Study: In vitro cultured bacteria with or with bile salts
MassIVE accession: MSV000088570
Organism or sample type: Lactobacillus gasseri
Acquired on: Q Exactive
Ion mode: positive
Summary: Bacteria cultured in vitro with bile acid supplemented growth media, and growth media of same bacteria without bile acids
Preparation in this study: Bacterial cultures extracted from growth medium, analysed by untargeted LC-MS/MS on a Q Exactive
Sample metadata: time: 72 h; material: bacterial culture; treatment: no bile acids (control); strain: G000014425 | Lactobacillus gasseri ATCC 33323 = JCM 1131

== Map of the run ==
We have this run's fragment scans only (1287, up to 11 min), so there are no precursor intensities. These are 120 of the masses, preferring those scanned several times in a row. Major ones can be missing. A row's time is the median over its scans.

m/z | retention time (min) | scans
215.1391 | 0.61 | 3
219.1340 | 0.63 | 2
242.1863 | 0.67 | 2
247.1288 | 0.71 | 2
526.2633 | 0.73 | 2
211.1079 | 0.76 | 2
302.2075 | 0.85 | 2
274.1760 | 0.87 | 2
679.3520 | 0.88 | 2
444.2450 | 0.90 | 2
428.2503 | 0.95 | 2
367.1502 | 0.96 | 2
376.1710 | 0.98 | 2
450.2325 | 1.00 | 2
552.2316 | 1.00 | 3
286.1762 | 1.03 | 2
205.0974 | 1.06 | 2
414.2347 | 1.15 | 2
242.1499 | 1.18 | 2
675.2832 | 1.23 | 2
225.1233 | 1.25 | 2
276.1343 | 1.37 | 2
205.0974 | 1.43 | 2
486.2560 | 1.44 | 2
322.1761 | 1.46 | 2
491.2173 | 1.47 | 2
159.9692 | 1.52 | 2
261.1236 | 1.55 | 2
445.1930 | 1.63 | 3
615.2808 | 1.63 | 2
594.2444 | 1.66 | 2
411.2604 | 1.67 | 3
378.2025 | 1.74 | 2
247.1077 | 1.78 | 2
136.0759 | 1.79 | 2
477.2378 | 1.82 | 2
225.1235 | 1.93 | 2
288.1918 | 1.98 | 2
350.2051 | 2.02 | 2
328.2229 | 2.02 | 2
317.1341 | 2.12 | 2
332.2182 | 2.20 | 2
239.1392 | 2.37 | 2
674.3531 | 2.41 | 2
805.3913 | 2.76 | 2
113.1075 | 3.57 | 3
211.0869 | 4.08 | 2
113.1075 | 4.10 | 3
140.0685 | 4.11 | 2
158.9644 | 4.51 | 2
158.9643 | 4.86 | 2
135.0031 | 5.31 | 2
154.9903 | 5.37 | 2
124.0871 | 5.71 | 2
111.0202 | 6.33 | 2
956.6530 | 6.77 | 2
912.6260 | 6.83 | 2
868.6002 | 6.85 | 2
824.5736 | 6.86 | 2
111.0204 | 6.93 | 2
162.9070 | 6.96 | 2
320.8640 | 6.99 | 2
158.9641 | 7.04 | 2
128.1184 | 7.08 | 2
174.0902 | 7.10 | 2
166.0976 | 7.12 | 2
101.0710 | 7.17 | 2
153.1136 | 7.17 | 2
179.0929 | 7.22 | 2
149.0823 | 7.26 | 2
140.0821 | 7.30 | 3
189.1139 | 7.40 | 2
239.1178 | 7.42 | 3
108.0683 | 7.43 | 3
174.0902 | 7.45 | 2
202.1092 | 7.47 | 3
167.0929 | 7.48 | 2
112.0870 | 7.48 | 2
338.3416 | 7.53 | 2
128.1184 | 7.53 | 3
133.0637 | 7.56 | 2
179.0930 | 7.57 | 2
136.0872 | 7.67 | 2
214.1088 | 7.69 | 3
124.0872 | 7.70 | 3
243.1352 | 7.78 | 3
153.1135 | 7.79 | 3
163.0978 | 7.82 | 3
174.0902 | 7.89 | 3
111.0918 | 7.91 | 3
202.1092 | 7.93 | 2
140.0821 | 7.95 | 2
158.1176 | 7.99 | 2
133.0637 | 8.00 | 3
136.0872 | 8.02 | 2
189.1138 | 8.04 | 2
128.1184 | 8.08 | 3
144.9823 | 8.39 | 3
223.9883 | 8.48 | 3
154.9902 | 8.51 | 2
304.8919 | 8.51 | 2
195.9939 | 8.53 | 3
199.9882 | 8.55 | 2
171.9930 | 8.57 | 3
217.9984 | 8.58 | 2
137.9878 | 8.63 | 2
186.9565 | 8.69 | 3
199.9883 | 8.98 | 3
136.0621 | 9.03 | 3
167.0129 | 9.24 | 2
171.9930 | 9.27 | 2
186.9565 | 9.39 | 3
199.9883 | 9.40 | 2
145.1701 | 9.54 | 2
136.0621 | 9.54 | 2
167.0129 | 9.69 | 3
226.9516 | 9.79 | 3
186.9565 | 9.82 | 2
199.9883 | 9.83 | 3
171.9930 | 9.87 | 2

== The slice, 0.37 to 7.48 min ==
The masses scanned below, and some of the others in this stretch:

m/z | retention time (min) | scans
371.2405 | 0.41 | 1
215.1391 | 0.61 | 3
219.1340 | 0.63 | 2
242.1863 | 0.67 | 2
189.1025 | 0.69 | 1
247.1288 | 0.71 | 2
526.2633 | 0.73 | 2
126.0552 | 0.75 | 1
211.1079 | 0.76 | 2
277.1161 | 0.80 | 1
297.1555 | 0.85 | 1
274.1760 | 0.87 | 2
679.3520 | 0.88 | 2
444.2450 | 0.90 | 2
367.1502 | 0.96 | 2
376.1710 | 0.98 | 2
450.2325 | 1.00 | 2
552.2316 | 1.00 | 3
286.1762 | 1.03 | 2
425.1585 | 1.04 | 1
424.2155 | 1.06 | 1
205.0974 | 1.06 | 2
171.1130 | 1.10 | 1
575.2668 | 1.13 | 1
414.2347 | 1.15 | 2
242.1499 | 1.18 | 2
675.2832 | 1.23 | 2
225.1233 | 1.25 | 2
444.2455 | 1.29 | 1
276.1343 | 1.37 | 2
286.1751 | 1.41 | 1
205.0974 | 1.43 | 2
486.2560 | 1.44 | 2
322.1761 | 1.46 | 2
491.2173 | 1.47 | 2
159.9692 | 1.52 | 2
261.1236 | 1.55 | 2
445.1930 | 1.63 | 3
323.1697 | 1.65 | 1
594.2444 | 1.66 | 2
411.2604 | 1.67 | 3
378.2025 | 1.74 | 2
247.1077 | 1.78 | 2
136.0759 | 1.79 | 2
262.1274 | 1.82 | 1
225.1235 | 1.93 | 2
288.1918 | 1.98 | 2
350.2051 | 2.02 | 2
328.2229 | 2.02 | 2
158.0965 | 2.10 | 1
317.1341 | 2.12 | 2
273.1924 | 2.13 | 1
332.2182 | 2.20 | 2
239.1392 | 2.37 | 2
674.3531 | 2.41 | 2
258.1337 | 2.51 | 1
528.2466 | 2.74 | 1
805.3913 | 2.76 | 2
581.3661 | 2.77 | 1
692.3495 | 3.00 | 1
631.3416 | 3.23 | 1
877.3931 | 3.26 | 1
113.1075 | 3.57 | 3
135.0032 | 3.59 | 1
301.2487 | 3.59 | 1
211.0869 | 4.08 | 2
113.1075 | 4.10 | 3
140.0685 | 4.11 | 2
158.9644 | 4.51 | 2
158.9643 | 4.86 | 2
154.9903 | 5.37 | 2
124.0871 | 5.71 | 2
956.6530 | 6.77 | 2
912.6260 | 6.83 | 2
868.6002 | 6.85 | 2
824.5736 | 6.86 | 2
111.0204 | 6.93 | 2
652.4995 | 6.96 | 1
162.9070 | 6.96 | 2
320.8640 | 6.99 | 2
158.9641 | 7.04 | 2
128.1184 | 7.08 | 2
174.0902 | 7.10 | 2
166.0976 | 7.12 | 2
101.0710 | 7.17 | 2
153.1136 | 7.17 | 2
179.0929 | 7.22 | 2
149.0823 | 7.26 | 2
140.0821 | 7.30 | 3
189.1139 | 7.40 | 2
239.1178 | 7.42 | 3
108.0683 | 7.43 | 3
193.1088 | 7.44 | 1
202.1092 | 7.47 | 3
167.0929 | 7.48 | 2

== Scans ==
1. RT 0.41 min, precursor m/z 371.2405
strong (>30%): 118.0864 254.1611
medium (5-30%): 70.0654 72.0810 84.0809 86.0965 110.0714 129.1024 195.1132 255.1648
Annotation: Formula candidates: C16H31N6O4+, score 0.24. Small ions: 118.0864 C5H12NO2+, 110.0714 C5H8N3+, 86.0965 C5H12N+, 84.0809 C5H10N+, 70.0654 C4H8N+.

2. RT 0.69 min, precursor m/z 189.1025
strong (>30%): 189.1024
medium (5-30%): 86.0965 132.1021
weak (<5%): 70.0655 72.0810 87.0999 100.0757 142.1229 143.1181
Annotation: Small ions: 70.0655 C4H8N+.

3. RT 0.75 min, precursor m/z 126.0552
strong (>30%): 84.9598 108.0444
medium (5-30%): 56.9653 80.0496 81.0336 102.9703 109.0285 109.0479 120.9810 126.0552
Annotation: Assigned ions: 109.0285 C6H5O2+, 108.0444 C6H6NO+, 80.0496 C5H6N+. Likely formula C6H7NO2 ([M+H]+, ion C6H8NO2+).

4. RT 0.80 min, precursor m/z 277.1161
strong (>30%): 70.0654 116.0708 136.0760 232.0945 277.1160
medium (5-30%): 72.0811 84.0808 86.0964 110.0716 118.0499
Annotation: Formula candidates: C12H18N2NaO4+, score 0.12. Neutral losses: CH3NO to 232.0945. Small ions: 136.0760 C8H10NO+, 116.0708 C5H10NO2+, 86.0964 C5H12N+, 84.0808 C5H10N+, 70.0654 C4H8N+.

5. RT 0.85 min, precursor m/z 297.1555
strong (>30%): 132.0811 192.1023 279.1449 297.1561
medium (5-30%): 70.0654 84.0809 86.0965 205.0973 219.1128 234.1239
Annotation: Ion formula probably C13H21N4O4+. Another ion of the same compound would help confirm this.

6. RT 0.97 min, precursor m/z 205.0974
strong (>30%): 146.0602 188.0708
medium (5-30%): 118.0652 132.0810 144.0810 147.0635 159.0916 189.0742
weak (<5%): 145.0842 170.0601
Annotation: Tryptophan, C11H12N2O2, [M+H]+, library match (level 2). SMILES O=C(O)C(N)Cc1c[nH]c2ccccc12 Alternative with the same formula: O=C(O)CNCc1c[nH]c2ccccc12. Compound class: Organoheterocyclic compounds > Indoles and derivatives.

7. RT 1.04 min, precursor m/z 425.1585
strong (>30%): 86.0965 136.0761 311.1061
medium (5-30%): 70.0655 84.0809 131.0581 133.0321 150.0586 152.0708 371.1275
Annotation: Formula candidates: C16H29N2O9S+, score 0.48. Neutral losses: 3 H2O to 371.1275. Small ions: 152.0708 C8H10NO2+, 136.0761 C8H10NO+, 86.0965 C5H12N+, 84.0809 C5H10N+, 70.0655 C4H8N+.

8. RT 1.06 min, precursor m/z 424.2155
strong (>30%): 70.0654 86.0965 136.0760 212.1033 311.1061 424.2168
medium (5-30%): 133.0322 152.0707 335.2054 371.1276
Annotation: Ion formula probably C17H31N5NaO6+. Another ion of the same compound would help confirm this.

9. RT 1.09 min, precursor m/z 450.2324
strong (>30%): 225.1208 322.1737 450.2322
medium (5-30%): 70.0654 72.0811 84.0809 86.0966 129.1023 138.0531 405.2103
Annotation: Peaks explained: 405.2103 C18H30N4NaO5+, 225.1208 C9H18N2NaO3+, 138.0531 C5H9NNaO2+, 70.0654 C4H8N+. Likely formula C19H33N5O6 ([M+Na]+, ion C19H33N5NaO6+).

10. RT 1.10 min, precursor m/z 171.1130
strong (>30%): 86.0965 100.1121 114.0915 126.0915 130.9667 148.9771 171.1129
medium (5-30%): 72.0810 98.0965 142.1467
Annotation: Likely formula C8H14N2O2 ([M+H]+, ion C8H15N2O2+).
Possible structures for C8H14N2O2 [M+H]+ (probability):
- 0.07 3-(2-methylpropyl)piperazine-2,5-dione, CC(C)CC1NC(=O)CNC1=O
- 0.03 CCC(C)C1NC(=O)CNC1=O
- 0.90 not listed

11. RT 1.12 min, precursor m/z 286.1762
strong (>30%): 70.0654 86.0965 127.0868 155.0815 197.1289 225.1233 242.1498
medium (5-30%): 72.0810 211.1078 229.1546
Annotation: Likely formula C13H23N3O4 ([M+H]+, ion C13H24N3O4+).

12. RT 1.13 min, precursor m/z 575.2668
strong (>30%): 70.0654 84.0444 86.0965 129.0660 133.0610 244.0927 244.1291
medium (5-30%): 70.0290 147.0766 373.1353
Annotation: Likely formula C23H38N6O11 ([M+H]+, ion C23H39N6O11+). This scan alone may not settle the call.

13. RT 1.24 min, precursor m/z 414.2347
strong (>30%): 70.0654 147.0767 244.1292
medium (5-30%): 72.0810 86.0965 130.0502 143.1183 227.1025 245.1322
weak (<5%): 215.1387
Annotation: Assigned product ions: 244.1292 C10H18N3O4+, 147.0767 C5H11N2O3+, 143.1183 C7H15N2O+, 130.0502 C5H8NO3+, 86.0965 C5H12N+, 70.0654 C4H8N+. Likely formula C18H31N5O6 ([M+H]+, ion C18H32N5O6+). Class: Polypeptides.
Possible structures for C18H31N5O6 [M+H]+ (probability):
- 0.06 CC(C)CC(NC(=O)CN)C(=O)N1CCCC1C(=O)NC(CCC(N)=O)C(=O)O (in silico)
- 0.05 CCC(C)C(NC(=O)CN)C(=O)N1CCCC1C(=O)NC(CCC(N)=O)C(=O)O (in silico)
- 0.89 not listed

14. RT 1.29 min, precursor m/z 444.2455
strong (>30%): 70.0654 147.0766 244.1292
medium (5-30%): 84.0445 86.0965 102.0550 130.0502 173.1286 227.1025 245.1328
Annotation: Likely formula C19H33N5O7 ([M+H]+, ion C19H34N5O7+).

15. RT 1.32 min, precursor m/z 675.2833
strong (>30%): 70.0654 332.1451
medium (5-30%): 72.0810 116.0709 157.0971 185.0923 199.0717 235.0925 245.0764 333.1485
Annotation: Ion formula C27H43N6O14+; adduct and structure open.

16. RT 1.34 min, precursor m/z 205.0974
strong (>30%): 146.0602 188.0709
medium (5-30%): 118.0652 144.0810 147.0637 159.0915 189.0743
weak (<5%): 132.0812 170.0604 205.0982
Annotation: Putatively Tryptophan (C11H12N2O2, [M+H]+): NC(Cc1c[nH]c2ccccc12)C(=O)O Alternative with the same formula: O=C(O)CNCc1c[nH]c2ccccc12. Class: Organoheterocyclic compounds / Indoles and derivatives.

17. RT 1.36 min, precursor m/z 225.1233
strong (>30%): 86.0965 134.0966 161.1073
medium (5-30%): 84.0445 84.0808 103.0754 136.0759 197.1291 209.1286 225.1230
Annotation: Likely formula C11H16N2O3 ([M+H]+, ion C11H17N2O3+).

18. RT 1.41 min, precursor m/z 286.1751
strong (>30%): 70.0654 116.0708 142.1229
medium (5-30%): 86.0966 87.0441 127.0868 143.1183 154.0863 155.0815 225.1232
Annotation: Likely formula C13H23N3O4 ([M+H]+, ion C13H24N3O4+).

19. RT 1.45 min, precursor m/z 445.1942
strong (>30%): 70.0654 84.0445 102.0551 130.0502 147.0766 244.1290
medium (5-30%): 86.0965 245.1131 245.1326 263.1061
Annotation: Ion formula probably C18H29N4O9+.

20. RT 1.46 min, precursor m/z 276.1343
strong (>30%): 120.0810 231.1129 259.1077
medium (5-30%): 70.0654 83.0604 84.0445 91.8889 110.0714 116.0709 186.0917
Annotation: Ion formula C14H18N3O3+; adduct and structure open. Class: Carboxylic acids and derivatives.
Possible structures for C14H17N3O3 [M+H]+ (probability):
- 0.28 Cyclo(S-Phe-S-Gln), NC(=O)CCC1NC(=O)C(Cc2ccccc2)NC1=O
- 0.72 not listed

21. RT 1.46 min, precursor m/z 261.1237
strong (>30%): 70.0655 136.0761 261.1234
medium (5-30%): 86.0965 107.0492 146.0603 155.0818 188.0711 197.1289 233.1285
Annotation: Fragment formulas: 136.0761 C8H10NO+, 107.0492 C7H7O+, 70.0655 C4H8N+. Tentative: cyclo(tyrosyl-prolyl) (C14H16N2O3, [M+H]+), O=C1NC(Cc2ccc(O)cc2)C(=O)N2CCCC12, or a close isomer. Class: Carboxylic acids and derivatives.

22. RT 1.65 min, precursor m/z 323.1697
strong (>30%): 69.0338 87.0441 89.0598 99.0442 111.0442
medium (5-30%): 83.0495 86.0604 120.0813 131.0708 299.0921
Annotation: Small ions: 111.0442 C6H7O2+, 99.0442 C5H7O2+, 89.0598 C4H9O2+, 87.0441 C4H7O2+, 69.0338 C4H5O+.

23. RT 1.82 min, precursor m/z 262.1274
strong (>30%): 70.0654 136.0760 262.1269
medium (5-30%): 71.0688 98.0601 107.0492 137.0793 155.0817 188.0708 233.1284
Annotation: Likely cyclo(tyrosyl-prolyl), O=C1NC(Cc2ccc(O)cc2)C(=O)N2CCCC12 or a close isomer (C14H16N2O3, [M+H]+). Class: Carboxylic acids and derivatives. The selected precursor is its M+1 isotope peak.

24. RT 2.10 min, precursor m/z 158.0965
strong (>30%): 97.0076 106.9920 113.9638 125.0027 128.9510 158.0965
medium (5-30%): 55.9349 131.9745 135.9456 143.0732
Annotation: Ion formula C11H12N+; adduct and structure open. May be an in-source fragment. Much of the strong signal is not assigned to this ion.

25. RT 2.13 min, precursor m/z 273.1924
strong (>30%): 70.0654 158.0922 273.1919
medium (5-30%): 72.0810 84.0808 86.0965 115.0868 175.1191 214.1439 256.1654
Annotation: Tentatively Arg-C6:0, CCCCCC(=O)NC(CCCNC(=N)N)C(=O)O or a related isomer (C12H24N4O3, [M+H]+). The candidate was generated in silico. Class: Carboxylic acids and derivatives.

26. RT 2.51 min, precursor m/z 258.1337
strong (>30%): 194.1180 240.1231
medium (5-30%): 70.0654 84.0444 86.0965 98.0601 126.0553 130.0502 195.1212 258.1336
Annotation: Ion formula probably C12H20NO5+. The call may need more than this one scan.

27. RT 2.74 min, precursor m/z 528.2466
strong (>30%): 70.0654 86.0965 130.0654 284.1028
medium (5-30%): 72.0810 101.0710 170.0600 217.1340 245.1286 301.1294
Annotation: Ion formula probably C23H38N5O7S+. This scan alone may not settle the call.

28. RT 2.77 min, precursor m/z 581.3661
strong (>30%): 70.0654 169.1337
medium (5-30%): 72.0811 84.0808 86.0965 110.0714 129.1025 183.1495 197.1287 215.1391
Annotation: Likely formula C28H48N6O7 ([M+H]+, ion C28H49N6O7+). Class: Polypeptides.

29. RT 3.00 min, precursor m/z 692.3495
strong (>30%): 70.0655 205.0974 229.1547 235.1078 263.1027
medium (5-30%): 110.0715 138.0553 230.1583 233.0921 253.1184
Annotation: Small ions: 138.0553 C7H8NO2+, 110.0715 C5H8N3+, 70.0655 C4H8N+.

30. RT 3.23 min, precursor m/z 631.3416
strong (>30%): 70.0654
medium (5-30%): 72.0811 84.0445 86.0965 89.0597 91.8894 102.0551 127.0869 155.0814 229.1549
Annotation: Ion formula probably C29H48N6NaO8+. Another ion of the same compound would help confirm this.

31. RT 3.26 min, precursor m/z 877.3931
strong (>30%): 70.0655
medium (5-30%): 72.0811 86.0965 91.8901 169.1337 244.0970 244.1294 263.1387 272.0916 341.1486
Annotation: Small ions: 169.1337 C9H17N2O+, 86.0965 C5H12N+, 72.0811 C4H10N+, 70.0655 C4H8N+.

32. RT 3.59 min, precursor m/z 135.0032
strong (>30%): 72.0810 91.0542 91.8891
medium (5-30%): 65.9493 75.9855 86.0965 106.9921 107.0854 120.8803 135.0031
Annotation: No annotation.

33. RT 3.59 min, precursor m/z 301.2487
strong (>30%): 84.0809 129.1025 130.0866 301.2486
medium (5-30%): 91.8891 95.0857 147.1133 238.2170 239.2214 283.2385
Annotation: [M+H]+ of C16H32N2O3; best candidate, uncertain: Lys-C10:0, CCCCCCCCCC(=O)NC(CCCCN)C(=O)O. Class: Carboxylic acids and derivatives.
Possible structures for C16H32N2O3 [M+H]+ (probability):
- 0.63 Lys-C10:0, CCCCCCCCCC(=O)NC(CCCCN)C(=O)O
- 0.37 not listed

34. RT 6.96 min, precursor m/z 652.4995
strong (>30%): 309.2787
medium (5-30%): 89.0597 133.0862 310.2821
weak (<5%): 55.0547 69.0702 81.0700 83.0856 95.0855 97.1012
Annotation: Tentatively CCCCCCCCC=CCCCCCCCC(=O)OCCOCCOCCOCCOCCOCCOCCOCCO or a related isomer (C34H66O10, [M+NH4]+). Class: Fatty Acyls.

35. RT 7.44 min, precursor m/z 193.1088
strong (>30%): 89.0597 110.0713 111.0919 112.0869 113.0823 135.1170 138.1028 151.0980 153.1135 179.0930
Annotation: Ion formula C9H13N4O+; adduct and structure open. Another ion of the same compound would help confirm this.

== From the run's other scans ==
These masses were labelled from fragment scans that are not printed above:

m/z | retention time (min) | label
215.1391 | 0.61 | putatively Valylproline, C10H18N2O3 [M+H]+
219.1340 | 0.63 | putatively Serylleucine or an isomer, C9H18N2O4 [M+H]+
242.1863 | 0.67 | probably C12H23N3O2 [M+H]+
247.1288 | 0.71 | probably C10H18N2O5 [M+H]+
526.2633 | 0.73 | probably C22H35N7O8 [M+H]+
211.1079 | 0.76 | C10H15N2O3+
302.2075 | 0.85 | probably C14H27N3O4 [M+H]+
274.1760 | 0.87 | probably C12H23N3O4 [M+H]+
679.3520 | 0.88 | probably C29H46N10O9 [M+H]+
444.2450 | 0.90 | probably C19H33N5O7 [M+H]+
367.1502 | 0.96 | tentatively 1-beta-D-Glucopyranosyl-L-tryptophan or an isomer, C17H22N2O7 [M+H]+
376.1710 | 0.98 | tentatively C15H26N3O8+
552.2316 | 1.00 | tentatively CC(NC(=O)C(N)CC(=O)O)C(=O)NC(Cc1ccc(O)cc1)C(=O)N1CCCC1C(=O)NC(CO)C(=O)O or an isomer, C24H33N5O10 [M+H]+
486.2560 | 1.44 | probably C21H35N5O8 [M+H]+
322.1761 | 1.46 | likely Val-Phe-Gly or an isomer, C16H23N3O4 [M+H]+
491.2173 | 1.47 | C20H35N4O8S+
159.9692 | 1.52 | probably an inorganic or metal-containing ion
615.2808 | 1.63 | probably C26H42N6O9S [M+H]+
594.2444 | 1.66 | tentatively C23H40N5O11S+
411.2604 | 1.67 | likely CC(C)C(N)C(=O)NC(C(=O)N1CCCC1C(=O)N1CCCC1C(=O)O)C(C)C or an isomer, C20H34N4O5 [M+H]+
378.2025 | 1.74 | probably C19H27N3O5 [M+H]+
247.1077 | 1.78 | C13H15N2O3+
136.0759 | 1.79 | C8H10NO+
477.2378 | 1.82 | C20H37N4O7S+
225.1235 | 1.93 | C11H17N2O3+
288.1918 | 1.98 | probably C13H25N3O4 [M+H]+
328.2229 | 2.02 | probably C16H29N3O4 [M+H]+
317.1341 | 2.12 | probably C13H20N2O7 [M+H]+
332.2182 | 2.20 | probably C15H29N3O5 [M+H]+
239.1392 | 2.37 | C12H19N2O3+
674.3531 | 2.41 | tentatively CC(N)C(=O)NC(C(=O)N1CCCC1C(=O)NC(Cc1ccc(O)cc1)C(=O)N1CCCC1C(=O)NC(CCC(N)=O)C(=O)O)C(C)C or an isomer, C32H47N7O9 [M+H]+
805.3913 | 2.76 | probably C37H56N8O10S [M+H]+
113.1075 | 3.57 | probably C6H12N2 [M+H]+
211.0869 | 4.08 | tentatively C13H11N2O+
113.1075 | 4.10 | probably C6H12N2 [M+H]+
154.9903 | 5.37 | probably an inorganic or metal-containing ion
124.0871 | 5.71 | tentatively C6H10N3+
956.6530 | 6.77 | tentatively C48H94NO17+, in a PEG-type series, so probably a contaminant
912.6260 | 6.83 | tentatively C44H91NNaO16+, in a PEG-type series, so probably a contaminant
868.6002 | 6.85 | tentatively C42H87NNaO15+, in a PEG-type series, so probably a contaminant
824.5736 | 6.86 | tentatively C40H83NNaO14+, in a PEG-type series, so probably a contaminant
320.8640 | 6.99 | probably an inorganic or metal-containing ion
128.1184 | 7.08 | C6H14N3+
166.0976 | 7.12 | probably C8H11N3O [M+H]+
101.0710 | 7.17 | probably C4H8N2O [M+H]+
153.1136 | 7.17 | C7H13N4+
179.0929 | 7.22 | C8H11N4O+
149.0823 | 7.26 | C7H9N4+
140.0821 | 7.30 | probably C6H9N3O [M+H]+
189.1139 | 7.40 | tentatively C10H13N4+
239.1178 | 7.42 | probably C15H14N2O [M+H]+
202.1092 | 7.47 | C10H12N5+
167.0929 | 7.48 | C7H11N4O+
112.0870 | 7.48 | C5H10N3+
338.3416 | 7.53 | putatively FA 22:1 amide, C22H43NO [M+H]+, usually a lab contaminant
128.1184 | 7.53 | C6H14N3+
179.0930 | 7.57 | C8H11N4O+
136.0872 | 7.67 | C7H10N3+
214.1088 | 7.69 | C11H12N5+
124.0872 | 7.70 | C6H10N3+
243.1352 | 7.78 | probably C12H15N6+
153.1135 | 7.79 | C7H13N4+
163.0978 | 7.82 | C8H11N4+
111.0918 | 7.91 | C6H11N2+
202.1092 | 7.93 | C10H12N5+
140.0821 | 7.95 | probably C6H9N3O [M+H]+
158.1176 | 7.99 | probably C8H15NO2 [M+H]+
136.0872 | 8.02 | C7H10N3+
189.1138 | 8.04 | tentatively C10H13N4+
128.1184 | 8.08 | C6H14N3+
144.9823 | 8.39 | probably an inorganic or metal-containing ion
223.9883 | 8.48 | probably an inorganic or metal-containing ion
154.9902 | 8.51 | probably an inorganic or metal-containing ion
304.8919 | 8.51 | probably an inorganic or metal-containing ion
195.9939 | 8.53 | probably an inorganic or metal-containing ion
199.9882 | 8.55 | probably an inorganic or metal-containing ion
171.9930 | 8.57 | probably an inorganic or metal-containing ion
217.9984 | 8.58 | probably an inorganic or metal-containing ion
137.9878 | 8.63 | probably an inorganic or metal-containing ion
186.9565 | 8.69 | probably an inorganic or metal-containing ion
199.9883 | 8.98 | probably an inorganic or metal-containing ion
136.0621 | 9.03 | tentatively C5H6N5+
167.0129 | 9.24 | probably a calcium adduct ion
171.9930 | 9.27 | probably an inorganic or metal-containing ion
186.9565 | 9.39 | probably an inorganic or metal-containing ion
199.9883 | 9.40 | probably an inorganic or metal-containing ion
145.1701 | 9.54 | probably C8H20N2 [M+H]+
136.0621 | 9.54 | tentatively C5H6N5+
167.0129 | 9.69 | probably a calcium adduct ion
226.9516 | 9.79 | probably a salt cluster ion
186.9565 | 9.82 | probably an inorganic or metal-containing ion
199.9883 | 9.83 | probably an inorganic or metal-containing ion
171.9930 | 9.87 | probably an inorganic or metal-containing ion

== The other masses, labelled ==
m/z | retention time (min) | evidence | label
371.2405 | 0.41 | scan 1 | unassigned
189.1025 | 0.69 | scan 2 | unassigned
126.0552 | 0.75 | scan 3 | probably C6H7NO2 [M+H]+
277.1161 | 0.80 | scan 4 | unassigned
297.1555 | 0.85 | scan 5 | tentatively C13H21N4O4+
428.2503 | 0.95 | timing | probably [M+H]+ of the molecule that gives 450.2325 (C19H33N5O6)
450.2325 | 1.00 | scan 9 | probably C19H33N5O6 [M+Na]+
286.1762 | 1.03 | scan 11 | probably C13H23N3O4 [M+H]+
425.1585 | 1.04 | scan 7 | unassigned
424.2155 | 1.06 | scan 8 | tentatively C17H31N5NaO6+
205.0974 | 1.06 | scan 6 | putatively Tryptophan or an isomer, C11H12N2O2 [M+H]+
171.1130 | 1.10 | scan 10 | probably C8H14N2O2 [M+H]+
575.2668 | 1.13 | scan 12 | probably C23H38N6O11 [M+H]+
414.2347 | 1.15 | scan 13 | probably C18H31N5O6 [M+H]+
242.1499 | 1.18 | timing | probably [M+NH4]+ of the molecule that gives 225.1233 (C11H16N2O3)
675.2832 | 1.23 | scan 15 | C27H43N6O14+
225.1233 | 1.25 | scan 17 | probably C11H16N2O3 [M+H]+
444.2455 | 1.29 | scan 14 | probably C19H33N5O7 [M+H]+
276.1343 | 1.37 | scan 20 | C14H18N3O3+
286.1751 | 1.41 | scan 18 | probably C13H23N3O4 [M+H]+
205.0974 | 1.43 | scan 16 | putatively Tryptophan or an isomer, C11H12N2O2 [M+H]+
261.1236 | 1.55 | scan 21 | tentatively cyclo(tyrosyl-prolyl) or an isomer, C14H16N2O3 [M+H]+
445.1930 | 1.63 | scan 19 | tentatively C18H29N4O9+
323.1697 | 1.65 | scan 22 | unassigned
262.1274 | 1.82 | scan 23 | perhaps an isotope peak of C14H17N2O3+
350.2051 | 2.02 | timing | probably [M+Na]+ of the molecule that gives 328.2229 (C16H29N3O4)
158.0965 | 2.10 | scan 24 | probably C11H12N+ (the spectrum may be mixed)
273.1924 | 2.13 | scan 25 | tentatively Arg-C6:0 or an isomer, C12H24N4O3 [M+H]+
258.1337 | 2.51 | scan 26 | tentatively C12H20NO5+
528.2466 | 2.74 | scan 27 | tentatively C23H38N5O7S+
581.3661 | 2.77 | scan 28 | probably C28H48N6O7 [M+H]+
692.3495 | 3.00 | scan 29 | unassigned
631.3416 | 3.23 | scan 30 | tentatively C29H48N6NaO8+
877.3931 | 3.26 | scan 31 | unassigned
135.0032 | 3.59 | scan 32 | unassigned
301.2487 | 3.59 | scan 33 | tentatively Lys-C10:0, C16H32N2O3 [M+H]+
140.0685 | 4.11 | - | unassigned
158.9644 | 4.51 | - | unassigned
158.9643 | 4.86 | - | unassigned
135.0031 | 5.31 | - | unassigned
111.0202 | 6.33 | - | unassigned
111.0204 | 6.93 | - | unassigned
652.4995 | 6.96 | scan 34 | tentatively CCCCCCCCC=CCCCCCCCC(=O)OCCOCCOCCOCCOCCOCCOCCOCCO or an isomer, C34H66O10 [M+NH4]+, usually a lab contaminant
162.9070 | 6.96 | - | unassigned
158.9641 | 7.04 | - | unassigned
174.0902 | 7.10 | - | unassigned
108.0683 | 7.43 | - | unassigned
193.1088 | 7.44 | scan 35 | probably C9H13N4O+
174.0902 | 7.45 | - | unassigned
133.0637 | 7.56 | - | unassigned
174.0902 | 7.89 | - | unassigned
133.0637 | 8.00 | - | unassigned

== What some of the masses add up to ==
- At 1.00 min, 2 masses probably come from one molecule, C19H33N5O6: 450.2325 [M+Na]+ and 428.2503 [M+H]+.
- At 1.25 min, 2 masses probably come from one molecule, C11H16N2O3: 225.1233 [M+H]+ and 242.1499 [M+NH4]+.
- At 2.02 min, 2 masses probably come from one molecule, C16H29N3O4: 328.2229 [M+H]+ and 350.2051 [M+Na]+.